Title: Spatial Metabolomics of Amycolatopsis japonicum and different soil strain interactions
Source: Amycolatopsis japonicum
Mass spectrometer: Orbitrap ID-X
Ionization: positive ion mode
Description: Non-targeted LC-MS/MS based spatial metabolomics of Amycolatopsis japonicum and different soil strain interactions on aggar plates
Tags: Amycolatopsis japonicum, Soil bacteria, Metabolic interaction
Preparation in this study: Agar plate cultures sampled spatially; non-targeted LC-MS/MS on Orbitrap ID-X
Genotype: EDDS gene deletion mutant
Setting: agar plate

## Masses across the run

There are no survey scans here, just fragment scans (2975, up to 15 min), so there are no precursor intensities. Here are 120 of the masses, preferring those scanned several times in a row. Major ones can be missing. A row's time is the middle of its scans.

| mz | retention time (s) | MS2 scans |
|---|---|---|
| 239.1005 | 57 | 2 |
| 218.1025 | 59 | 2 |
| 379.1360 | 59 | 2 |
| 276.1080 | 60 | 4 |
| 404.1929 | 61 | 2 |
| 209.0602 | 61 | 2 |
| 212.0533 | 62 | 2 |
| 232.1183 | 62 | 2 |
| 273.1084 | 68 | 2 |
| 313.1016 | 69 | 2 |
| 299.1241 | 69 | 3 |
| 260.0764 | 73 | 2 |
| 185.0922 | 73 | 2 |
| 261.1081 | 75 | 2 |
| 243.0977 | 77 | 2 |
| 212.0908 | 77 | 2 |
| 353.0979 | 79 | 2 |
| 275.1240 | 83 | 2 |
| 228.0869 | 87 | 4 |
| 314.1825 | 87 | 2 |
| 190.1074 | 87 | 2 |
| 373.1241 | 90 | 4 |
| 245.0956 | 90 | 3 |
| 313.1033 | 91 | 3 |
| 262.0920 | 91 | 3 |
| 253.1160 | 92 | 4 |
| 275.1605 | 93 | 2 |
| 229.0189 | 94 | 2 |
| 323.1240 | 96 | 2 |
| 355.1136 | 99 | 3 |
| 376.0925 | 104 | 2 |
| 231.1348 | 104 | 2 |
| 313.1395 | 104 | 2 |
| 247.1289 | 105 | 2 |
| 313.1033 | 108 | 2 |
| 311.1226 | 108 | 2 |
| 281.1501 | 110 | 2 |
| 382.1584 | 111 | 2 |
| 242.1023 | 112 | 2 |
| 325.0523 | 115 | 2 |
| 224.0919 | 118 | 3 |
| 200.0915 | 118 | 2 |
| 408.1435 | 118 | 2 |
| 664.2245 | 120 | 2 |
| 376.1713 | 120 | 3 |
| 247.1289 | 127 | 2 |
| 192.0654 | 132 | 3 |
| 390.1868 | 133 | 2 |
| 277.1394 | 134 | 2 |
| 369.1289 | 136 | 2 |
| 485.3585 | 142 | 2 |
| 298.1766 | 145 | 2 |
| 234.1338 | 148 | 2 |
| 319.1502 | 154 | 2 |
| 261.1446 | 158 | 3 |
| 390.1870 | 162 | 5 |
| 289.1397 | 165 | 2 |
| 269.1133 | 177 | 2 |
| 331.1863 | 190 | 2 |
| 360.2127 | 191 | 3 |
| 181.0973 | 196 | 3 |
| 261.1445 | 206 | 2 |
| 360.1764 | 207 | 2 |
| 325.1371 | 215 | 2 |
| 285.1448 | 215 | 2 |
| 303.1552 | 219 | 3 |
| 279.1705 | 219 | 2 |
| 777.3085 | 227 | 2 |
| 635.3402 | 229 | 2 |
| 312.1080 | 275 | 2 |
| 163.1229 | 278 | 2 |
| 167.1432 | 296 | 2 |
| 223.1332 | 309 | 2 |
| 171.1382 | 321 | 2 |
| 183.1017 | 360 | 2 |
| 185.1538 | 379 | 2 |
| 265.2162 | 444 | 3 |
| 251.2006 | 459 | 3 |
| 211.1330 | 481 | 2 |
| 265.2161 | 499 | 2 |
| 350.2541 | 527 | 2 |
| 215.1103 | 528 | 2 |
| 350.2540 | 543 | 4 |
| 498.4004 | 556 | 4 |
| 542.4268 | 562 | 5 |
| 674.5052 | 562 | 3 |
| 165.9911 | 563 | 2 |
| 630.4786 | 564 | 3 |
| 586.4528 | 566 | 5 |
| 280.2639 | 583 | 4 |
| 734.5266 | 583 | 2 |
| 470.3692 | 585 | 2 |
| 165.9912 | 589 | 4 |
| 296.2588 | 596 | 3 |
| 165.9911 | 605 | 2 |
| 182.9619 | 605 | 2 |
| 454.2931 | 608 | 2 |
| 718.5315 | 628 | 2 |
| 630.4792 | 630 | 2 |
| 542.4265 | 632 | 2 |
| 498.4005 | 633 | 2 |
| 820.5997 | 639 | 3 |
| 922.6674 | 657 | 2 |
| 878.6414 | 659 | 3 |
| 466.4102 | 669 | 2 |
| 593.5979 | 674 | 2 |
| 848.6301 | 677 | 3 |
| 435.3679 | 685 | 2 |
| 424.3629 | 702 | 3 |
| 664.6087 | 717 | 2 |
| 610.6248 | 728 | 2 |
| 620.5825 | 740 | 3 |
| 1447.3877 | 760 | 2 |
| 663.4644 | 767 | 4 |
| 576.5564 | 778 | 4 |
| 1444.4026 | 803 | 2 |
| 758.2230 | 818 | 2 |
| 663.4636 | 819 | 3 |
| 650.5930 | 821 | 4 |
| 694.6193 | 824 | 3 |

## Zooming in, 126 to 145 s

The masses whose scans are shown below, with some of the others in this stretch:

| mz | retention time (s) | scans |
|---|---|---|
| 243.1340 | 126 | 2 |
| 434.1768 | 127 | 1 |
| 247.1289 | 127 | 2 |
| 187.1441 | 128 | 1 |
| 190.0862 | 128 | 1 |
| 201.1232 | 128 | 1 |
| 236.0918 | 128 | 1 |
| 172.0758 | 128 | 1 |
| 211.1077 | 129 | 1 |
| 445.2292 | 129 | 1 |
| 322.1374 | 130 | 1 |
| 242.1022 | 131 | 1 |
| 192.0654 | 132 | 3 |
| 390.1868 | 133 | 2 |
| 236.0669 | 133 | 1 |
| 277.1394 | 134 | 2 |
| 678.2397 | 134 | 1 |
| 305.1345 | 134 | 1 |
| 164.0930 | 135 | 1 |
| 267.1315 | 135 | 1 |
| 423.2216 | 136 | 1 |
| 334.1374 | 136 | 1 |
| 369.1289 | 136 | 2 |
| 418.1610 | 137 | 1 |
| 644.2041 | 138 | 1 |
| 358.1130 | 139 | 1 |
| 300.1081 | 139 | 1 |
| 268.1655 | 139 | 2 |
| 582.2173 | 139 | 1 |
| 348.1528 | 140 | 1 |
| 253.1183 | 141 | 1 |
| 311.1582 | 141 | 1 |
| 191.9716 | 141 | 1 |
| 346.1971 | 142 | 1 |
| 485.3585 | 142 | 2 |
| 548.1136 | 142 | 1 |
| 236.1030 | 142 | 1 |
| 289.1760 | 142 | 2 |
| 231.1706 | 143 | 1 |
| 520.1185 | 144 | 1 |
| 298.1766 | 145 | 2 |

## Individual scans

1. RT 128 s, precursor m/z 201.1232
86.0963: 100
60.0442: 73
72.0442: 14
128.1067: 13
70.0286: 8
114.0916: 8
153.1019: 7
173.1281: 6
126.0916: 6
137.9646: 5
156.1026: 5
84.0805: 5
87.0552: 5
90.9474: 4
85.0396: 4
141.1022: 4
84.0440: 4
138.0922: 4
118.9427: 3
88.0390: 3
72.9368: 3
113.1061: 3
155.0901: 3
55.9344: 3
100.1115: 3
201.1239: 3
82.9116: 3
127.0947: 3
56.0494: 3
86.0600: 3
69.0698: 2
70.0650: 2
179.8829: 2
Likely formula C9H16N2O3 ([M+H]+, ion C9H17N2O3+). Class: Carboxylic acids and derivatives.
Peak formulas, by exact mass: 60.0442 C2H6NO+; 70.0286 C3H4NO+; 72.0442 C3H6NO+; 84.0805 C5H10N+; 86.0963 C5H12N+; 87.0552 C3H7N2O+; 114.0916 C6H12NO+ loss of C3H5NO2; 126.0916 C7H12NO+ loss of C2H5NO2; 128.1067 C7H14NO+ loss of C2H3NO2; 153.1019 C8H13N2O+ loss of CH4O2; 156.1026 C8H14NO2+ loss of CH3NO; 173.1281 C8H17N2O2+ loss of CO; 201.1239 precursor

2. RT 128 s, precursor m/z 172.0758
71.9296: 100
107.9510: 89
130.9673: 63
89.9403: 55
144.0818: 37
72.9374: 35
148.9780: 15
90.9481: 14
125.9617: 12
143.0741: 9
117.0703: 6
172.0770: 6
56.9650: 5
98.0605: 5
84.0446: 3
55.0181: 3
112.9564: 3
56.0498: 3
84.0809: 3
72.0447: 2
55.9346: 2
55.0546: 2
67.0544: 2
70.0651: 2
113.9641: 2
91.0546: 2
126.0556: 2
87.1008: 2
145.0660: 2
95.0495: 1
The ion is C11H10NO+. Another ion of the same compound would help confirm this. Some main peaks are unassigned, so the spectrum may be mixed.

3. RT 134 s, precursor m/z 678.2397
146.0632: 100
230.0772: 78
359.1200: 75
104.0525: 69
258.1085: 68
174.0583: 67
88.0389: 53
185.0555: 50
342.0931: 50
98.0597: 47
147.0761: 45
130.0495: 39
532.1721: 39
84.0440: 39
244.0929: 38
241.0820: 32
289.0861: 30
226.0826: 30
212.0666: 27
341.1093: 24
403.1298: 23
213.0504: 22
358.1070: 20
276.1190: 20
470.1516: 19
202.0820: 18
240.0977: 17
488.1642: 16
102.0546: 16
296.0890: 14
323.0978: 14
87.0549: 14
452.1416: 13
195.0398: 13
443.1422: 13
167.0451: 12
Small ions: 147.0761 C5H11N2O3+, 130.0495 C5H8NO3+, 102.0546 C4H8NO2+, 98.0597 C5H8NO+, 88.0389 C3H6NO2+, 87.0549 C3H7N2O+, 84.0440 C4H6NO+. Possible markers: 84.0440 (glutamate or glutamine fragment).

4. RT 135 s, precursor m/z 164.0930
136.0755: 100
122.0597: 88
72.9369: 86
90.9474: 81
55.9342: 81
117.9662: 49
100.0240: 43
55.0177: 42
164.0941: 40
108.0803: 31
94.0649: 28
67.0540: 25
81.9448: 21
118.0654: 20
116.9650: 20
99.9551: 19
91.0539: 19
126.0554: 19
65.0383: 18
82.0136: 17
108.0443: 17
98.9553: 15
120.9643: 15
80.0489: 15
Small ions: 136.0755 C8H10NO+, 122.0597 C7H8NO+, 118.0654 C8H8N+, 108.0803 C7H10N+, 108.0443 C6H6NO+, 94.0649 C6H8N+, 91.0539 C7H7+. Possible markers: 136.0755 (tyrosine immonium), 91.0539 (benzyl or tropylium).

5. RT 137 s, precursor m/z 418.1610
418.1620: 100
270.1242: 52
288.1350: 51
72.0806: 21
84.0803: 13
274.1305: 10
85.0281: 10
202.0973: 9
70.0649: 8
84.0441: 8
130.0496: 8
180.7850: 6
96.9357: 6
Formula candidates: C20H24N3O7+, score 0.80. If right, neutral C20H23N3O7, [M+H]+. Under C20H24N3O7+: fragment formulas: 270.1242 C15H16N3O2+, 202.0973 C11H12N3O+, 130.0496 C5H8NO3+, 85.0281 C4H5O2+, 84.0803 C5H10N+, 84.0441 C4H6NO+, 72.0806 C4H10N+, 70.0649 C4H8N+.

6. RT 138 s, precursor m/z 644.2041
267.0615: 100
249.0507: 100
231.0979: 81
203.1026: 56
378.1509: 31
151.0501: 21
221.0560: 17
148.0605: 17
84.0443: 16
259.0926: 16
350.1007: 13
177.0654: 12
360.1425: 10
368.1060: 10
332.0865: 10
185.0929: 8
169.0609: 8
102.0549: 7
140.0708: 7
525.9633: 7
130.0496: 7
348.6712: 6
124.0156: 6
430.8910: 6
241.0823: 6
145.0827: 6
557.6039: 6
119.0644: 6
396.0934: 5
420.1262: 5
Formula candidates: C27H39N3O11PS+, score 0.12; C32H35N3NaO8S+, score 0.09. Small ions: 169.0609 C7H9N2O3+, 148.0605 C5H10NO4+, 140.0708 C7H10NO2+, 130.0496 C5H8NO3+, 102.0549 C4H8NO2+, 84.0443 C4H6NO+. Possible markers: 84.0443 (glutamate or glutamine fragment).

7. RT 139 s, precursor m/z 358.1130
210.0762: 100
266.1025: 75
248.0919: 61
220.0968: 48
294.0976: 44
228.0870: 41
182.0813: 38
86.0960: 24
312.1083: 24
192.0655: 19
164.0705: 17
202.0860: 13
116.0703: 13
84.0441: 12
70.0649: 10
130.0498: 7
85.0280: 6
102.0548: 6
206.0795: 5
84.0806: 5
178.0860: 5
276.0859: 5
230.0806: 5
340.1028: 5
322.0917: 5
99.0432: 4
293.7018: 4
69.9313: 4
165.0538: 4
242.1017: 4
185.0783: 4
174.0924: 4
Likely formula C15H19NO9 ([M+H]+, ion C15H20NO9+). Class: Carboxylic acids and derivatives.
Peak formulas, by exact mass: 70.0649 C4H8N+; 84.0441 C4H6NO+; 84.0806 C5H10N+; 85.0280 C4H5O2+; 86.0960 C5H12N+; 99.0432 C5H7O2+; 102.0548 C4H8NO2+; 116.0703 C5H10NO2+; 130.0498 C5H8NO3+; 164.0705 C9H10NO2+; 165.0538 C9H9O3+; 178.0860 C10H12NO2+; 182.0813 C9H12NO3+; 192.0655 C10H10NO3+; 202.0860 C12H12NO2+; 210.0762 C10H12NO4+; 220.0968 C12H14NO3+; 228.0870 C10H14NO5+; 230.0806 C13H12NO3+; 242.1017 C11H16NO5+; 248.0919 C13H14NO4+; 266.1025 C13H16NO5+ loss of C2H4O4; 276.0859 C14H14NO5+; 294.0976 C14H16NO6+ loss of CH2O2 + H2O; 312.1083 C14H18NO7+ loss of CH2O2; 322.0917 C15H16NO7+ loss of 2 H2O; 340.1028 C15H18NO8+ loss of H2O

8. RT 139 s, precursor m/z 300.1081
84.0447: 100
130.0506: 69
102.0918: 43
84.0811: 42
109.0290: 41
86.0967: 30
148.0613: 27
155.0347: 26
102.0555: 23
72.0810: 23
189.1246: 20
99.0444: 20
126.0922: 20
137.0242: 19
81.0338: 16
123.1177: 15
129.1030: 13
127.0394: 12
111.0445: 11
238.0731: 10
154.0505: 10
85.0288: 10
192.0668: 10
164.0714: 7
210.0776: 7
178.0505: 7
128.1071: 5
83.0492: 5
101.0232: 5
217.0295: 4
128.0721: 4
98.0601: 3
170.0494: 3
The ion is C13H18NO7+. Class: Carboxylic acids and derivatives.
Peak formulas, by exact mass: 72.0810 C4H10N+; 81.0338 C5H5O+; 83.0492 C5H7O+; 84.0447 C4H6NO+; 84.0811 C5H10N+; 85.0288 C4H5O2+; 86.0967 C5H12N+; 99.0444 C5H7O2+; 101.0232 C4H5O3+; 102.0555 C4H8NO2+; 102.0918 C5H12NO+; 109.0290 C6H5O2+; 111.0445 C6H7O2+; 127.0394 C6H7O3+; 128.1071 C7H14NO+; 130.0506 C5H8NO3+; 154.0505 C7H8NO3+; 178.0505 C9H8NO3+

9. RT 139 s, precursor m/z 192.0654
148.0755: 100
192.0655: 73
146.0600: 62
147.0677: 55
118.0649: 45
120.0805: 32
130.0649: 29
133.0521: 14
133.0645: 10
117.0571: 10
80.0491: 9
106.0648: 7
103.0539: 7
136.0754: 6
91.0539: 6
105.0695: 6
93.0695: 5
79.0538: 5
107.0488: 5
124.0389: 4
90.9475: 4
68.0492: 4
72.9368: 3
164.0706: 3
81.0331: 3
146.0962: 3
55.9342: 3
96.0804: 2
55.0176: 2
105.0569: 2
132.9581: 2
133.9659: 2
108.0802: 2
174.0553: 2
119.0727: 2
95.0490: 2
The ion is C10H10NO3+.
Peak formulas, by exact mass: 79.0538 C6H7+; 80.0491 C5H6N+; 91.0539 C7H7+; 93.0695 C7H9+ loss of C3HNO3; 103.0539 C8H7+ loss of C2H3NO3; 105.0695 C8H9+ loss of C2HNO3; 106.0648 C7H8N+ loss of C3H2O3; 107.0488 C7H7O+ loss of C3H3NO2; 117.0571 C8H7N+•; 118.0649 C8H8N+ loss of C2H2O3; 120.0805 C8H10N+ loss of C2O3; 124.0389 C6H6NO2+ loss of C4H4O; 130.0649 C9H8N+ loss of CH2O3; 133.0521 C8H7NO+•; 133.0645 C9H9O+ loss of CHNO2; 136.0754 C8H10NO+ loss of C2O2; 146.0600 C9H8NO+ loss of CH2O2; 147.0677 C9H9NO+•; 148.0755 C9H10NO+ loss of CO2; 192.0655 precursor

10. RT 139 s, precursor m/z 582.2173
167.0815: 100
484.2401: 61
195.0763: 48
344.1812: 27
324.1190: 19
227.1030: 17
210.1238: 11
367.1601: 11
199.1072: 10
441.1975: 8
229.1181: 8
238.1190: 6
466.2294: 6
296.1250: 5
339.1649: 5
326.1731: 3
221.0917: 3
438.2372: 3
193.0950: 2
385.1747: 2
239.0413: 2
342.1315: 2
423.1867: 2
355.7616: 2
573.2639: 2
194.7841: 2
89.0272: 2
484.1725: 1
Likely formula C21H36N5O12P ([M+H]+, ion C21H37N5O12P+).
Peak formulas, by exact mass: 167.0815 C8H11N2O2+; 195.0763 C9H11N2O3+; 199.1072 C9H15N2O3+; 210.1238 C10H16N3O2+; 229.1181 C10H17N2O4+; 296.1250 C11H23NO6P+; 344.1812 C15H26N3O6+; 441.1975 C19H29N4O8+; 466.2294 C19H37N3O8P+; 484.2401 C21H34N5O8+ loss of H3PO4

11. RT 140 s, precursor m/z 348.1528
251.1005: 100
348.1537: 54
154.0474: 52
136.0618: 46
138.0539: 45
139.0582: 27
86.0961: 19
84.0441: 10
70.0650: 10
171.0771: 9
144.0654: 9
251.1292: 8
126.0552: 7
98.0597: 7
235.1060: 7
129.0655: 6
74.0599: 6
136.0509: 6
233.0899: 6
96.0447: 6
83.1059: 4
Likely formula C15H23N3O5 ([M+Na]+, ion C15H23N3NaO5+).
Peak formulas, by exact mass: 70.0650 C4H8N+; 74.0599 C3H8NO+; 84.0441 C4H6NO+; 86.0961 C5H12N+; 96.0447 C5H6NO+; 98.0597 C5H8NO+; 126.0552 C6H8NO2+; 129.0655 C5H9N2O2+; 136.0509 C6H6N3O+; 138.0539 C7H8NO2+; 144.0654 C6H10NO3+; 154.0474 C5H9NNaO3+; 233.0899 C10H14N2NaO3+; 251.1005 C10H16N2NaO4+ loss of C5H7NO; 348.1537 precursor
Chance of each structure for C15H23N3O5 [M+Na]+: 17% O=C(O)C1CCCN1C(=O)C1CCCN1C(=O)C1CC(O)CN1; 5% CC(=O)NC(C)C(=O)N1CCCC1C(=O)N1CCCC1C(=O)O (in silico); 78% not listed

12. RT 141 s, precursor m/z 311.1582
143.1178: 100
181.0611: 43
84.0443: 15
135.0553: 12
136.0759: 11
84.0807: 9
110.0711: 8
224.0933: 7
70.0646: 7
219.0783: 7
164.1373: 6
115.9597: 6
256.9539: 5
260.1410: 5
Small ions: 143.1178 C7H15N2O+, 110.0711 C5H8N3+, 84.0807 C5H10N+, 84.0443 C4H6NO+, 70.0646 C4H8N+.

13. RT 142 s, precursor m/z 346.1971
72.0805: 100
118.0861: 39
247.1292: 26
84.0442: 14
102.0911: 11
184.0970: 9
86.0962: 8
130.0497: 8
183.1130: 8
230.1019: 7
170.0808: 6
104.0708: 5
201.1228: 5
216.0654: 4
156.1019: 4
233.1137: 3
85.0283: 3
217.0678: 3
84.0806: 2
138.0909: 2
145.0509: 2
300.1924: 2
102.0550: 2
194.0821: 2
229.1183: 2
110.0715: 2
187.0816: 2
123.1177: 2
Likely formula C15H27N3O6 ([M+H]+, ion C15H28N3O6+). Class: Carboxylic acids and derivatives.
Peak formulas, by exact mass: 72.0805 C4H10N+; 84.0442 C4H6NO+; 86.0962 C5H12N+; 102.0911 C5H12NO+; 104.0708 C4H10NO2+; 118.0861 C5H12NO2+; 130.0497 C5H8NO3+; 170.0808 C8H12NO3+; 183.1130 C9H15N2O2+; 184.0970 C9H14NO3+; 201.1228 C9H17N2O3+; 230.1019 C10H16NO5+; 247.1292 C10H19N2O5+ loss of C5H9NO
Chance of each structure for C15H27N3O6 [M+H]+: 19% CC(C)C(N)C(=O)NC(CCC(=O)NC(C(=O)O)C(C)C)C(=O)O (in silico); 3% Val-Glu-Val, CC(C)C(N)C(=O)NC(CCC(=O)O)C(=O)NC(C(=O)O)C(C)C; 78% not listed

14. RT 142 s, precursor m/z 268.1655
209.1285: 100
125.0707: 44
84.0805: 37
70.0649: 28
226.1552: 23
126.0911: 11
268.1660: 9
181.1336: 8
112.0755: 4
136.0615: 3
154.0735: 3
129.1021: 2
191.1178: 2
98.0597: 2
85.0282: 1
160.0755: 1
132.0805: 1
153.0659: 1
The ion is C13H22N3O3+. Class: Carboxylic acids and derivatives.
Peak formulas, by exact mass: 70.0649 C4H8N+; 84.0805 C5H10N+; 125.0707 C6H9N2O+; 126.0911 C7H12NO+; 181.1336 C10H17N2O+ loss of C3H5NO2; 209.1285 C11H17N2O2+ loss of C2H5NO; 226.1552 C11H20N3O2+ loss of C2H2O; 268.1660 precursor

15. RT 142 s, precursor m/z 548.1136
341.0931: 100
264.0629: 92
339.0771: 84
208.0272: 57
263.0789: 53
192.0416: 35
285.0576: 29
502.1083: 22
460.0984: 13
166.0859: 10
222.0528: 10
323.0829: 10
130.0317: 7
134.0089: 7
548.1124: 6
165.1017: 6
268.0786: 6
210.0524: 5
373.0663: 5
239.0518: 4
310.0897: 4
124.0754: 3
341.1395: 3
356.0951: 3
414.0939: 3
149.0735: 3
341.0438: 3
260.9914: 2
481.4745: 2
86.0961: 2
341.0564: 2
Formula candidates: C26H27ClNO8S+, score 0.10. Neutral losses: CH2O2 to 502.1083. Small ions: 165.1017 C9H13N2O+.

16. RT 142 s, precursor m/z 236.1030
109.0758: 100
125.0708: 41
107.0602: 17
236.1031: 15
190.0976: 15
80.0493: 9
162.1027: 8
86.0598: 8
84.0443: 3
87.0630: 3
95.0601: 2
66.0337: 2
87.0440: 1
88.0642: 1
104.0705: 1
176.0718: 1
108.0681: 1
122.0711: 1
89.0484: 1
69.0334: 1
Likely formula C11H13N3O3 ([M+H]+, ion C11H14N3O3+).
Peak formulas, by exact mass: 80.0493 C5H6N+; 86.0598 C4H8NO+; 107.0602 C6H7N2+; 109.0758 C6H9N2+; 125.0708 C6H9N2O+; 162.1027 C9H12N3+ loss of C2H2O3; 190.0976 C10H12N3O+ loss of CH2O2; 236.1031 precursor
Chance of each structure for C11H13N3O3 [M+H]+: 14% Cc1cnc(CN2C(=O)CCC2C(=O)O)cn1 (in silico); 3% Cc1nccnc1CN1C(=O)CCC1C(=O)O (in silico); 83% not listed

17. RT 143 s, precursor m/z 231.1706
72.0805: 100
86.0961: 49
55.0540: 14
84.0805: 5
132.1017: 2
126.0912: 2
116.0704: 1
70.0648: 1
Neutral formula C11H22N2O3 ([M+H]+); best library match ValylIsoleucine, SMILES CCC(C)C(NC(=O)C(N)C(C)C)C(=O)O. A positional isomer or stereoisomer could give the same spectrum. Class: Organic acids and derivatives / Carboxylic acids and derivatives.
Peak formulas, by exact mass: 55.0540 C4H7+; 70.0648 C4H8N+; 72.0805 C4H10N+; 84.0805 C5H10N+; 86.0961 C5H12N+; 116.0704 C5H10NO2+; 132.1017 C6H14NO2+ loss of C5H9NO

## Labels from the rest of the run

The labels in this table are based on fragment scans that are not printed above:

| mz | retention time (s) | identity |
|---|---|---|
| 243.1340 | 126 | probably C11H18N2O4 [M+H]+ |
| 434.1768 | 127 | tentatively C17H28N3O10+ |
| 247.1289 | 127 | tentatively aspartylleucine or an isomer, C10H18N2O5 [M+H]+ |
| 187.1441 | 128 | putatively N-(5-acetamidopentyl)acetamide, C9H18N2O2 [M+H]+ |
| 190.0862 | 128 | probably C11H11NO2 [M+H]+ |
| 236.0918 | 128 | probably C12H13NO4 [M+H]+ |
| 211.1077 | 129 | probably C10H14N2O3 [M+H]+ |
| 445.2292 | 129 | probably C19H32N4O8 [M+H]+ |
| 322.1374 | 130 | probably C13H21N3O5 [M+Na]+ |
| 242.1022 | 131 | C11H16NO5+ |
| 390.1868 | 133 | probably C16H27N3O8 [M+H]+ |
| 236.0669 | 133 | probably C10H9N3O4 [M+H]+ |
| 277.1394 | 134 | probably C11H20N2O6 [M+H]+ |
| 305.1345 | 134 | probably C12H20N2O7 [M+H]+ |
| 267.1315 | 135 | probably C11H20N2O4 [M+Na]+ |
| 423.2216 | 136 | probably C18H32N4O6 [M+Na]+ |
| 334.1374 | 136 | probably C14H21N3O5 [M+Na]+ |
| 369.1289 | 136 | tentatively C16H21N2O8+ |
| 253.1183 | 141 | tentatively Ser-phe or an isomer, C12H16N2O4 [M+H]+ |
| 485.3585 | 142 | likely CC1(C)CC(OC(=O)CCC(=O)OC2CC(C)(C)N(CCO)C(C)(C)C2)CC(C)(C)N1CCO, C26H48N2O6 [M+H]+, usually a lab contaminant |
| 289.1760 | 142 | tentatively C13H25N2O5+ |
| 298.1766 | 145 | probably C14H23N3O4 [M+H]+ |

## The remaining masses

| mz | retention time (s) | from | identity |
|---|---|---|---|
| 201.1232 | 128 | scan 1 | probably C9H16N2O3 [M+H]+ |
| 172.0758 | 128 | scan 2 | probably C11H10NO+ (the spectrum may be mixed) |
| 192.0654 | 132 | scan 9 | C10H10NO3+ |
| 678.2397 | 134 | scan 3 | unknown |
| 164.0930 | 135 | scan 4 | unknown |
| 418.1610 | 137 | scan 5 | unknown |
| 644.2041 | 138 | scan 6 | unknown |
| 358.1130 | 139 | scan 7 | probably C15H19NO9 [M+H]+ |
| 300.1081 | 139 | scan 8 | C13H18NO7+ |
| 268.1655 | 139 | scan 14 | C13H22N3O3+ |
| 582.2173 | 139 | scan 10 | probably C21H36N5O12P [M+H]+ |
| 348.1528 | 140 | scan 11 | probably C15H23N3O5 [M+Na]+ |
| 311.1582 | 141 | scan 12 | unknown |
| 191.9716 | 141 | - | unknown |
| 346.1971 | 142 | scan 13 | probably C15H27N3O6 [M+H]+ |
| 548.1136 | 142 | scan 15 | unknown |
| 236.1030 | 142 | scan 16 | probably C11H13N3O3 [M+H]+ |
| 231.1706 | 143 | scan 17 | putatively ValylIsoleucine or an isomer, C11H22N2O3 [M+H]+ |
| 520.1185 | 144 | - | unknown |